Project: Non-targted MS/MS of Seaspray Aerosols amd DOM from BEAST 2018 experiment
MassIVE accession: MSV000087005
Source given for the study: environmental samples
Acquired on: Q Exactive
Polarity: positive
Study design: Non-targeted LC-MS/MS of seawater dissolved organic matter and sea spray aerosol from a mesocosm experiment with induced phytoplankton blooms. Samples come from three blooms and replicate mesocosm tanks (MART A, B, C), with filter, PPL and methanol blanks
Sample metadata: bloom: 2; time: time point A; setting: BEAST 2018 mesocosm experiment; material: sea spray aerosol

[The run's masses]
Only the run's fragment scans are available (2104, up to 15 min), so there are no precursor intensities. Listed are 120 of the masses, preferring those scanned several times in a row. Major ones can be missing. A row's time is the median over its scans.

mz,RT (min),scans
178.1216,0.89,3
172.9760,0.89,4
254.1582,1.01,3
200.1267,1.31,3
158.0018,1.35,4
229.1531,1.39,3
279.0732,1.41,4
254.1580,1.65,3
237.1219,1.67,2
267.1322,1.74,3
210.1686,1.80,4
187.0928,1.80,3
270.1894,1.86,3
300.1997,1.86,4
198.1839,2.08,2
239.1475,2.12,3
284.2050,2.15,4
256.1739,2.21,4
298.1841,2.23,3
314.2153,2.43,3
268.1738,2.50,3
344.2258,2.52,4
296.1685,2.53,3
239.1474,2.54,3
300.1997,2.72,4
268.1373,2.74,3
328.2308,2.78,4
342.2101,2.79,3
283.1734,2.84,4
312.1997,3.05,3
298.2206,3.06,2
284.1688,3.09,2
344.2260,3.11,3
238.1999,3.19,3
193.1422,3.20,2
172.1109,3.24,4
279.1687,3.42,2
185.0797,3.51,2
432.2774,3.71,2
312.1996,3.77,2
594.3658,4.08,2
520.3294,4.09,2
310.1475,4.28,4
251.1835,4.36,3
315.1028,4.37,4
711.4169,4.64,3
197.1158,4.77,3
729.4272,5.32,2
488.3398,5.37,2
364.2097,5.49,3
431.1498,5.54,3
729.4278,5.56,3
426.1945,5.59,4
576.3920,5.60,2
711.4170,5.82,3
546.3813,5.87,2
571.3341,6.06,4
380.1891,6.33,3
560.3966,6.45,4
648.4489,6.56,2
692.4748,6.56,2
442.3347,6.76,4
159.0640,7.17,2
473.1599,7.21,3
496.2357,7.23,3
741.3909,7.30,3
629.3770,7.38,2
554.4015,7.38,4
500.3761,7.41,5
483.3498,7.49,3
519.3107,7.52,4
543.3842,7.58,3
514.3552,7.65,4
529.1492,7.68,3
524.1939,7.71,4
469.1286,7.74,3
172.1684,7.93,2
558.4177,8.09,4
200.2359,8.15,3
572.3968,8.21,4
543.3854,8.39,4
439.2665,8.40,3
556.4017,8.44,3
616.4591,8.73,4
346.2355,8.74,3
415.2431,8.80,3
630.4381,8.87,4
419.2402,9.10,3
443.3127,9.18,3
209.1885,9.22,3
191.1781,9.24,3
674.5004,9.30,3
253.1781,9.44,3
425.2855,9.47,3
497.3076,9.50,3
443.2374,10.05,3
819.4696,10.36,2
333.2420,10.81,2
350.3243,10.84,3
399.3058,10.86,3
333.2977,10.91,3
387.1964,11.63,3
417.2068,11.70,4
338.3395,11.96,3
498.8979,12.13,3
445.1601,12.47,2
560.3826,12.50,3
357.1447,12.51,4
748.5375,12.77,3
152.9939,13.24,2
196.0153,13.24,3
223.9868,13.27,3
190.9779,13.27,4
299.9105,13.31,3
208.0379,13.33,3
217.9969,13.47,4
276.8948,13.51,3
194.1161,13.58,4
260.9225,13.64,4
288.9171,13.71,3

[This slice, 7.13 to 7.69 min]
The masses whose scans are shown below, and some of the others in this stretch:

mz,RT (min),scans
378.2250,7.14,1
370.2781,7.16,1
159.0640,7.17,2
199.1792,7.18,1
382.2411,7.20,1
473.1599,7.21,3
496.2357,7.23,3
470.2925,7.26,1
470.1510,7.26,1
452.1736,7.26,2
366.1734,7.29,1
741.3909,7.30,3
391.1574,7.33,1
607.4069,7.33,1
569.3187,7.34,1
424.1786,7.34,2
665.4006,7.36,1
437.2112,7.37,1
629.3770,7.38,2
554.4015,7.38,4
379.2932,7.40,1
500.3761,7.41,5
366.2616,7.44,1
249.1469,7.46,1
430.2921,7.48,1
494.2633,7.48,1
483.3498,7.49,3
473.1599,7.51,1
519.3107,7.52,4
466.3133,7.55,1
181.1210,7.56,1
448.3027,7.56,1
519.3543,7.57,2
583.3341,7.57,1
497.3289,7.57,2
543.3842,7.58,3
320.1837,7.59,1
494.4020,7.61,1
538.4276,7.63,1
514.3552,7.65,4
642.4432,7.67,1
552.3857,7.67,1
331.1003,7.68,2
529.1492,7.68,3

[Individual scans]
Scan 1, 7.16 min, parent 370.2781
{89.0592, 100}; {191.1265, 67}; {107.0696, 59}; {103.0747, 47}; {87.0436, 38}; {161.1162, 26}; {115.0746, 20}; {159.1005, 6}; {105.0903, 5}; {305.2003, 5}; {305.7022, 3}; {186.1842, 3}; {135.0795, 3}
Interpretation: Likely formula C17H36O7 ([M+NH4]+, ion C17H40NO7+). Confidence 0.84.
Fragment ions:
- 191.1265: C9H19O4+
- 161.1162: C8H17O3+
- 159.1005: C8H15O3+
- 115.0746: C6H11O2+
- 107.0696: C4H11O3+
- 105.0903: C5H13O2+
- 103.0747: C5H11O2+
- 89.0592: C4H9O2+
- 87.0436: C4H7O2+

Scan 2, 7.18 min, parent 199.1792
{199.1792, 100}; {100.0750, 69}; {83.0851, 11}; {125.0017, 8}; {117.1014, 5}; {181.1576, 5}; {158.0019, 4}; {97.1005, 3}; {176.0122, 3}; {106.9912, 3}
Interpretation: Likely formula C11H22N2O ([M+H]+, ion C11H23N2O+). Confidence 0.76.
Fragment ions:
- 199.1792: C11H23N2O+ precursor
- 117.1014: C5H13N2O+ loss of C6H10
- 100.0750: C5H10NO+ loss of C6H13N
- 97.1005: C7H13+
- 83.0851: C6H11+

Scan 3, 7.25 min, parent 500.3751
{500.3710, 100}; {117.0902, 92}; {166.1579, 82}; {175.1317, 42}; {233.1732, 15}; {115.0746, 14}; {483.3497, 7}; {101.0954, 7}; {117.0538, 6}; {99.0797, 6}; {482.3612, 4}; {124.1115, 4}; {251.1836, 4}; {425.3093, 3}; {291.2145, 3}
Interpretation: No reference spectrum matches. No formula scored well. Low-mass fragments fit 166.1579 C11H20N+, 117.0902 C6H13O2+, 117.0538 C5H9O3+, 115.0746 C6H11O2+, 101.0954 C6H13O+, 99.0797 C6H11O+.

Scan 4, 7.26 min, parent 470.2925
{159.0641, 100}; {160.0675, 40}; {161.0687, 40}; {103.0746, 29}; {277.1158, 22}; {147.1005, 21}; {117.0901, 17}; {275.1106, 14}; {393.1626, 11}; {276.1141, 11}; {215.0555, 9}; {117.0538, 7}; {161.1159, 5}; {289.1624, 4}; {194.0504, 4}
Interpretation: Likely formula C21H40O10 ([M+NH4]+, ion C21H44NO10+). This scan alone may not settle the call. Confidence 0.92.
Fragment ions:
- 161.1159: C8H17O3+
- 159.0641: C7H11O4+
- 147.1005: C7H15O3+
- 117.0901: C6H13O2+
- 117.0538: C5H9O3+
- 103.0746: C5H11O2+

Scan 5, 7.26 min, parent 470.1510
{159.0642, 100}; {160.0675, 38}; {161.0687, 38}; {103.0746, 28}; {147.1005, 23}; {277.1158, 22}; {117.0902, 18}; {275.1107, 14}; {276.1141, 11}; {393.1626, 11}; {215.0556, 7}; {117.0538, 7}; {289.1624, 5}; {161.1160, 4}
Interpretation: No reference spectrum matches. No formula scored well. Low-mass fragments fit 159.0642 C7H11O4+, 147.1005 C7H15O3+, 117.0902 C6H13O2+, 117.0538 C5H9O3+, 103.0746 C5H11O2+.

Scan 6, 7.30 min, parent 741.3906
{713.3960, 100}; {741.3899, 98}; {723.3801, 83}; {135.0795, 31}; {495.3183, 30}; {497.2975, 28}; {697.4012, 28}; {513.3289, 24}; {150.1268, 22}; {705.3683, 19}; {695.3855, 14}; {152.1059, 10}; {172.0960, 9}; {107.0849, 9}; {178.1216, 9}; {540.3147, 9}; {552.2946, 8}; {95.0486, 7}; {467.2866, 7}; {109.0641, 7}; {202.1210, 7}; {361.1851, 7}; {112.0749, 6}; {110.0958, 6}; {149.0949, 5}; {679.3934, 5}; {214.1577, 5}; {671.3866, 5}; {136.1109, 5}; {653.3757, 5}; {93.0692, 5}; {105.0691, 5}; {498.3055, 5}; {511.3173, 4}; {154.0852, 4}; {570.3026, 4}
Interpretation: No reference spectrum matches. Ranked ion formulas (unconfirmed): C40H57N2O11+ 0.81. The first would be C40H56N2O11 as [M+H]+. If C40H57N2O11+: assigned ions: 723.3801 C40H55N2O10+, 713.3960 C39H57N2O10+, 705.3683 C40H53N2O9+, 697.4012 C39H57N2O9+, 695.3855 C39H55N2O9+, 671.3866 C37H55N2O9+, 653.3757 C37H53N2O8+, 570.3026 C32H44NO8+, 540.3147 C28H46NO9+, 513.3289 C30H45N2O5+, 511.3173 C35H43O3+, 497.2975 C29H41N2O5+, 495.3183 C30H43N2O4+, 467.2866 C28H39N2O4+, 214.1577 C15H20N+, 202.1210 C13H16NO+, 178.1216 C11H16NO+, 172.0960 C8H14NO3+, 154.0852 C8H12NO2+, 152.1059 C9H14NO+, 150.1268 C10H16N+, 149.0949 C10H13O+, 136.1109 C9H14N+, 135.0795 C9H11O+, 112.0749 C6H10NO+, 110.0958 C7H12N+, 109.0641 C7H9O+, 107.0849 C8H11+, 105.0691 C8H9+, 95.0486 C6H7O+, 93.0692 C7H9+. Precursor loses H2O to 723.3801, CO to 713.3960, 2 H2O to 705.3683, CO2 to 697.4012.

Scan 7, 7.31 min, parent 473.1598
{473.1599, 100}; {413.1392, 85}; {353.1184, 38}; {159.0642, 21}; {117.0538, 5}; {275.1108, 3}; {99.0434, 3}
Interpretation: Tentatively CC(=O)OCC(COC(C)=O)OCC(COC(COC(C)=O)COC(C)=O)OC(C)=O or a related isomer (C19H30O12, [M+Na]+). Confidence 0.51.
Chance of each structure for C19H30O12 [M+Na]+:
- 0.23 CC(=O)OCC(COC(C)=O)OCC(COC(COC(C)=O)COC(C)=O)OC(C)=O
- 0.12 CC(=O)OCC(COCC(COC(C)=O)OC(COC(C)=O)COC(C)=O)OC(C)=O
- 0.03 CC(=O)OCC(COCC(COCC(COC(C)=O)OC(C)=O)OC(C)=O)OC(C)=O (in silico)
- 0.03 CC(=O)OCC(COCC(COC(C)=O)OC(C)=O)OCC(COC(C)=O)OC(C)=O (in silico)
- 0.59 none of these
Fragment ions:
- 473.1599: C19H30NaO12+ precursor
- 413.1392: C17H26NaO10+ loss of C2H4O2
- 353.1184: C15H22NaO8+
- 159.0642: C7H11O4+
- 117.0538: C5H9O3+

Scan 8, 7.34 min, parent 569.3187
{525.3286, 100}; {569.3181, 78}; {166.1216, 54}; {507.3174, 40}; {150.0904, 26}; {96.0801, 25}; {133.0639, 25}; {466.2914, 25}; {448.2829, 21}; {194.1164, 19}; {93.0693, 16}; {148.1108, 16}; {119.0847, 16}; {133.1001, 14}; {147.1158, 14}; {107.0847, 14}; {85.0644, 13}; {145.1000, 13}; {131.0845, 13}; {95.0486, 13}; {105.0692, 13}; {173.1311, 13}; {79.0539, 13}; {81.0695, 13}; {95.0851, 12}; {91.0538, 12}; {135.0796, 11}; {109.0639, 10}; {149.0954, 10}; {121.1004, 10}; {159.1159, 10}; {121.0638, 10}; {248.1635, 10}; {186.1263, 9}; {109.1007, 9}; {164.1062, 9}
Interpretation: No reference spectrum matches. Ranked ion formulas (unconfirmed): C32H45N2O7+ 0.51. If C32H45N2O7+: fragment formulas: 525.3286 C31H45N2O5+, 507.3174 C31H43N2O4+, 466.2914 C29H40NO4+, 448.2829 C29H38NO3+, 248.1635 C15H22NO2+, 194.1164 C11H16NO2+, 186.1263 C13H16N+, 173.1311 C13H17+, 166.1216 C10H16NO+, 164.1062 C10H14NO+, 159.1159 C12H15+, 150.0904 C9H12NO+, 149.0954 C10H13O+, 148.1108 C10H14N+, 147.1158 C11H15+, 145.1000 C11H13+, 135.0796 C9H11O+, 133.1001 C10H13+, 133.0639 C9H9O+, 131.0845 C10H11+, 121.1004 C9H13+, 121.0638 C8H9O+, 119.0847 C9H11+, 109.1007 C8H13+, 109.0639 C7H9O+, 107.0847 C8H11+, 105.0692 C8H9+, 96.0801 C6H10N+, 95.0851 C7H11+, 95.0486 C6H7O+, 93.0693 C7H9+, 91.0538 C7H7+, 85.0644 C5H9O+, 81.0695 C6H9+, 79.0539 C6H7+. Precursor loses CO2 to 525.3286.

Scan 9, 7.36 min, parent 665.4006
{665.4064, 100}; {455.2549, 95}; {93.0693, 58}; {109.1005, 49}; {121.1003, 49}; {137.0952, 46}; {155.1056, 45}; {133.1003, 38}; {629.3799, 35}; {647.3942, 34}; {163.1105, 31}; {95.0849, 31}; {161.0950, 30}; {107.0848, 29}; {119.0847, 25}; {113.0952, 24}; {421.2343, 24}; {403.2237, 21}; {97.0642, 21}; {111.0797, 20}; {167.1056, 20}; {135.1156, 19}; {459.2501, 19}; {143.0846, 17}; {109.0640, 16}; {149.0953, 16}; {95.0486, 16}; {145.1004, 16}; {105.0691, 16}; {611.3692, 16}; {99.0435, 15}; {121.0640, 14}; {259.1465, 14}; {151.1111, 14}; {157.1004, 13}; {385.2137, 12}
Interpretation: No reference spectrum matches. Ranked ion formulas (unconfirmed): C40H57O8+ 0.57. The first would be C40H56O8 as [M+H]+. If C40H57O8+: assigned ions: 629.3799 C40H53O6+, 611.3692 C40H51O5+, 459.2501 C30H35O4+, 421.2343 C27H33O4+, 403.2237 C27H31O3+, 385.2137 C27H29O2+, 259.1465 C20H19+, 167.1056 C10H15O2+, 163.1105 C11H15O+, 161.0950 C11H13O+, 157.1004 C12H13+, 155.1056 C9H15O2+, 151.1111 C10H15O+, 149.0953 C10H13O+, 145.1004 C11H13+, 143.0846 C11H11+, 137.0952 C9H13O+, 135.1156 C10H15+, 133.1003 C10H13+, 121.1003 C9H13+, 121.0640 C8H9O+, 119.0847 C9H11+, 113.0952 C7H13O+, 111.0797 C7H11O+, 109.1005 C8H13+, 109.0640 C7H9O+, 107.0848 C8H11+, 105.0691 C8H9+, 99.0435 C5H7O2+, 97.0642 C6H9O+, 95.0849 C7H11+, 95.0486 C6H7O+, 93.0693 C7H9+. Precursor loses 2 H2O to 629.3799, 3 H2O to 611.3692.

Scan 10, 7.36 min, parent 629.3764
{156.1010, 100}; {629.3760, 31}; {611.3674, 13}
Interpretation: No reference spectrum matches. No formula scored well. Low-mass fragments fit 156.1010 C8H14NO2+.

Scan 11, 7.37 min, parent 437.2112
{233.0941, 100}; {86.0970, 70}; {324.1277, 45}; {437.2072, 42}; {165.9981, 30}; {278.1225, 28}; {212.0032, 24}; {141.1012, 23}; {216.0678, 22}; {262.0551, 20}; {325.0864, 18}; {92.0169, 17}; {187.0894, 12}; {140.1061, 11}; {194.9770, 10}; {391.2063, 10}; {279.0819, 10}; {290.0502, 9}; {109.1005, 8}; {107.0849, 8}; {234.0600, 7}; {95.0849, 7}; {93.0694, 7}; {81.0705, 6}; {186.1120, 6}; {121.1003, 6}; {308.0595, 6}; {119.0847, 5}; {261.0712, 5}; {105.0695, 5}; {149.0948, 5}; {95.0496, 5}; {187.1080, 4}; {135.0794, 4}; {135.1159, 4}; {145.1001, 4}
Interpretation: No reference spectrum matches. No formula scored well. Low-mass fragments fit 141.1012 C7H13N2O+, 140.1061 C8H14NO+, 121.1003 C9H13+, 119.0847 C9H11+, 109.1005 C8H13+, 107.0849 C8H11+, 95.0849 C7H11+, 93.0694 C7H9+.

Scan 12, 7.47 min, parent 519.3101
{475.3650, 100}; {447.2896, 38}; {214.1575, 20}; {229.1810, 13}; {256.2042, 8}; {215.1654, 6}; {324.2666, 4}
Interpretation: Tentative composition C24H48NaO10+. This scan alone may not settle the call.

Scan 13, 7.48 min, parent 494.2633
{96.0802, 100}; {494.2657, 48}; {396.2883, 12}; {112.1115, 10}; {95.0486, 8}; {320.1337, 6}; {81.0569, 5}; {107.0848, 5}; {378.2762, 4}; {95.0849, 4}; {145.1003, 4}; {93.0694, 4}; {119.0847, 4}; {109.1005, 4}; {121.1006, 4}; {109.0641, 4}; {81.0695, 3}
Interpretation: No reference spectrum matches. Ranked ion formulas (unconfirmed): C26H41NO6P+ 0.87. The first would be C26H40NO6P as [M+H]+. If C26H41NO6P+: assigned product ions: 396.2883 C26H38NO2+, 145.1003 C11H13+, 112.1115 C7H14N+, 107.0848 C8H11+, 96.0802 C6H10N+, 95.0849 C7H11+, 95.0486 C6H7O+. Precursor loses H3PO4 to 396.2883.

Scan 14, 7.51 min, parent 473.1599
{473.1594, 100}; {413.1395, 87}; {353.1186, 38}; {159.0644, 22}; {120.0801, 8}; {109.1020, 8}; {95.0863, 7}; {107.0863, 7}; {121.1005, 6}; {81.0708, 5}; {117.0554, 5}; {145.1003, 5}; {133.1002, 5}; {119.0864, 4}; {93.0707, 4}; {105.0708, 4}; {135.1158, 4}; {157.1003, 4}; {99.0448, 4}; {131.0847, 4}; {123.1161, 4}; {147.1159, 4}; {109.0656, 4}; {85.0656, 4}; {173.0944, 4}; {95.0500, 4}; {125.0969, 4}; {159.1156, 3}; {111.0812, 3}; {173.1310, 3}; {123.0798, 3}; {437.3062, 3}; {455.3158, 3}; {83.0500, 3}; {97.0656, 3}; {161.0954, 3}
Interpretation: Likely formula C19H30O12 ([M+Na]+, ion C19H30NaO12+). Confidence 0.86.
Chance of each structure for C19H30O12 [M+Na]+:
- 0.21 CC(=O)OCC(COC(C)=O)OCC(COC(COC(C)=O)COC(C)=O)OC(C)=O
- 0.12 CC(=O)OCC(COCC(COC(C)=O)OC(COC(C)=O)COC(C)=O)OC(C)=O
- 0.03 CC(=O)OCC(COCC(COCC(COC(C)=O)OC(C)=O)OC(C)=O)OC(C)=O (in silico)
- 0.03 CC(=O)OCC(COCC(COC(C)=O)OC(C)=O)OCC(COC(C)=O)OC(C)=O (in silico)
- 0.61 none of these
Fragment ions:
- 473.1594: C19H30NaO12+ precursor
- 413.1395: C17H26NaO10+ loss of C2H4O2
- 353.1186: C15H22NaO8+
- 173.0944: C12H13O+
- 159.0644: C7H11O4+
- 157.1003: C12H13+
- 147.1159: C11H15+
- 145.1003: C11H13+
- 135.1158: C10H15+
- 133.1002: C10H13+
- 131.0847: C10H11+
- 123.1161: C9H15+
- 121.1005: C9H13+

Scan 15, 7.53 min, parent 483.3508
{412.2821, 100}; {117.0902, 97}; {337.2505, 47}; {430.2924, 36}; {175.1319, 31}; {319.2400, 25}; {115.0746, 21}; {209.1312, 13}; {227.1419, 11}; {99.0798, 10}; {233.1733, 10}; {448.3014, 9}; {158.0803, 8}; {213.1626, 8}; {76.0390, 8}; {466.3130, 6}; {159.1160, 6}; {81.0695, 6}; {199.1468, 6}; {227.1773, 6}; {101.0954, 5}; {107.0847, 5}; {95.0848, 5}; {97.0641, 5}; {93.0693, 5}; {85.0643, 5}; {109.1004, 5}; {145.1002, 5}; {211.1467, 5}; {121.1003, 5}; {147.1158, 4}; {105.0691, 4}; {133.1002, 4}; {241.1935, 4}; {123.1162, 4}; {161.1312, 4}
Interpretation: Tentative composition C24H51O9+. This scan alone may not settle the call.

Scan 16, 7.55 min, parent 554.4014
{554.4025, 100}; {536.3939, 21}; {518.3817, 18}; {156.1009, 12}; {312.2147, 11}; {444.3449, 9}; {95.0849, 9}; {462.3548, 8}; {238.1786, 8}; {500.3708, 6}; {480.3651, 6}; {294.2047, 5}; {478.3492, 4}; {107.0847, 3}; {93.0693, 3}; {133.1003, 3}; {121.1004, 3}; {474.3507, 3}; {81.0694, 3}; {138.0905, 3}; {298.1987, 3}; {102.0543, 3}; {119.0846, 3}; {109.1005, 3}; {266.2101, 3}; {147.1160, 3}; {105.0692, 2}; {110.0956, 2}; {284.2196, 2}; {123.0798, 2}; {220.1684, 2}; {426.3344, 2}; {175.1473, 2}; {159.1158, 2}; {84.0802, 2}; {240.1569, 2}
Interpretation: Likely formula C31H55NO7 ([M+H]+, ion C31H56NO7+). Confidence 0.88.
Fragment ions:
- 554.4025: C31H56NO7+ precursor
- 518.3817: C31H52NO5+ loss of 2 H2O
- 500.3708: C31H50NO4+ loss of 3 H2O
- 480.3651: C28H50NO5+ loss of C3H6O2
- 478.3492: C28H48NO5+ loss of C3H8O2
- 462.3548: C28H48NO4+ loss of C3H8O3
- 444.3449: C28H46NO3+
- 426.3344: C28H44NO2+
- 312.2147: C17H30NO4+
- 298.1987: C16H28NO4+
- 294.2047: C17H28NO3+
- 284.2196: C16H30NO3+
- 266.2101: C16H28NO2+
- 240.1569: C13H22NO3+
- 238.1786: C14H24NO2+
- 220.1684: C14H22NO+
- 175.1473: C13H19+
- 159.1158: C12H15+
- 156.1009: C8H14NO2+
- 147.1160: C11H15+
- 138.0905: C8H12NO+
- 133.1003: C10H13+
- 123.0798: C8H11O+
- 121.1004: C9H13+
- 119.0846: C9H11+
- 110.0956: C7H12N+
- 109.1005: C8H13+
- 107.0847: C8H11+
- 105.0692: C8H9+
- 102.0543: C4H8NO2+
- 95.0849: C7H11+
- 93.0693: C7H9+
- 84.0802: C5H10N+
- 81.0694: C6H9+

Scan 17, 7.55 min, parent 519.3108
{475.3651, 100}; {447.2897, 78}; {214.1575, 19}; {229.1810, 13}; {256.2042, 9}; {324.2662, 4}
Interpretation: Tentative composition C24H48NaO10+. This scan alone may not settle the call.

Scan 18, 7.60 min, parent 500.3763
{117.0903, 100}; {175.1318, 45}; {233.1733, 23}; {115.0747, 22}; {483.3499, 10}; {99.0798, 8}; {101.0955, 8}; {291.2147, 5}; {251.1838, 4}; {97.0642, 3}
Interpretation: [M+NH4]+ of C24H50O9, probably PPG (8), CC(O)COC(C)COC(C)COC(C)COC(C)COC(C)COC(C)COC(C)CO. Confidence 0.76. Likely class: Organooxygen compounds.
Chance of each structure for C24H50O9 [M+NH4]+:
- 0.76 PPG (8), CC(O)COC(C)COC(C)COC(C)COC(C)COC(C)COC(C)COC(C)CO
- 0.05 OCCCOCCCOCCCOCCCOCCCOCCCOCCCOCCCO
- 0.04 CC(O)COC(C)COC(C)COC(C)COCC(C)OCC(C)OCC(C)OCC(C)O
- 0.15 none of these
Fragment ions:
- 483.3499: C24H51O9+ loss of NH3
- 251.1838: C12H27O5+
- 233.1733: C12H25O4+
- 175.1318: C9H19O3+
- 117.0903: C6H13O2+
- 115.0747: C6H11O2+
- 101.0955: C6H13O+
- 99.0798: C6H11O+

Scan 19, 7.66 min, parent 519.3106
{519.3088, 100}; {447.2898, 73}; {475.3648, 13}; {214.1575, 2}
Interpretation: Tentative composition C24H48NaO10+. Confidence 0.73.
Chance of each structure for C24H48O10 [M+Na]+:
- 0.14 CC(O)COC(C)COC(C)COC(C)COC(C)COC(C)COC(C)COCCC(=O)O
- 0.04 CC(O)COC(C)COC(C)COC(C)COC(C)COC(C)COC(C)COC(C)C(=O)O (in silico)
- 0.82 none of these
Fragment ions:
- 519.3088: C24H48NaO10+ precursor
- 447.2898: C21H44NaO8+ loss of C3H4O2

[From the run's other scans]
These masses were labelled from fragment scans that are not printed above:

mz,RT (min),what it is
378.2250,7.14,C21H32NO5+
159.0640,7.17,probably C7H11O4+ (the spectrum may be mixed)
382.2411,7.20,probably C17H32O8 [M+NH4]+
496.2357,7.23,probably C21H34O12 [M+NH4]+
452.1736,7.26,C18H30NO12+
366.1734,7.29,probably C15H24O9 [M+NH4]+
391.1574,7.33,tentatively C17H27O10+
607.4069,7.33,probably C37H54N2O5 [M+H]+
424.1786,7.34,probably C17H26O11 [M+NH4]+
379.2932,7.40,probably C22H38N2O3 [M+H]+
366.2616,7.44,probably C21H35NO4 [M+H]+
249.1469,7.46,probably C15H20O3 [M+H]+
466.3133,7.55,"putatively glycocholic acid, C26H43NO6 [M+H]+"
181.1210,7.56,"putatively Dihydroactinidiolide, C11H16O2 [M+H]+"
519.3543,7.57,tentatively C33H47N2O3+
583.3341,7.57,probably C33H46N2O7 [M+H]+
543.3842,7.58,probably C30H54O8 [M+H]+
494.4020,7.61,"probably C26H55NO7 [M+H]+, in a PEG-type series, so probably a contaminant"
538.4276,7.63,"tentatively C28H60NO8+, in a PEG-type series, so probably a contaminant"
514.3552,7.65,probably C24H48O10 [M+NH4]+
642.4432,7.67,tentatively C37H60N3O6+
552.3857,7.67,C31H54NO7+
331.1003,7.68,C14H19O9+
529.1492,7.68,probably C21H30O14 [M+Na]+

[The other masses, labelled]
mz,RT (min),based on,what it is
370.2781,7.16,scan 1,probably C17H36O7 [M+NH4]+
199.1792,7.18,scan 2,probably C11H22N2O [M+H]+
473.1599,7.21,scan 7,"tentatively CC(=O)OCC(COC(C)=O)OCC(COC(COC(C)=O)COC(C)=O)OC(C)=O or an isomer, C19H30O12 [M+Na]+, usually a lab contaminant"
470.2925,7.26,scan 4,probably C21H40O10 [M+NH4]+
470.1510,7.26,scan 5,unknown
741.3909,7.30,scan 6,unknown
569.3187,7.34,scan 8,unknown
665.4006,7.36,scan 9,unknown
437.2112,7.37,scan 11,unknown
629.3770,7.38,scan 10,unknown
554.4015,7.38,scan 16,probably C31H55NO7 [M+H]+
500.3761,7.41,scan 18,"likely PPG (8), C24H50O9 [M+NH4]+, usually a lab contaminant"
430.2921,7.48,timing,probably [M+H-2H2O]+ of the molecule that gives 466.3133 (putatively glycocholic acid)
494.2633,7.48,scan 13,unknown
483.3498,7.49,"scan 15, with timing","probably [M+H]+ of the molecule that gives 500.3761 (likely PPG (8)), usually a lab contaminant"
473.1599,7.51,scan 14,probably C19H30O12 [M+Na]+
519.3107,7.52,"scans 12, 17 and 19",tentatively C24H48NaO10+
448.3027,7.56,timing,probably [M+H-H2O]+ of the molecule that gives 466.3133 (putatively glycocholic acid)
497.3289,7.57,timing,probably [M+H]+ of the molecule that gives 514.3552 (C24H48O10)
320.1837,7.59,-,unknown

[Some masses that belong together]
- At 7.41 min, 2 masses probably come from one molecule, likely PPG (8) (C24H50O9), usually a lab contaminant: 500.3761 [M+NH4]+ and 483.3498 [M+H]+.
- At 7.55 min, 3 masses probably come from one molecule, putatively glycocholic acid (C26H43NO6): 466.3133 [M+H]+, 448.3027 [M+H-H2O]+ and 430.2921 [M+H-2H2O]+.
- At 7.65 min, 2 masses probably come from one molecule, C24H48O10: 514.3552 [M+NH4]+ and 497.3289 [M+H]+.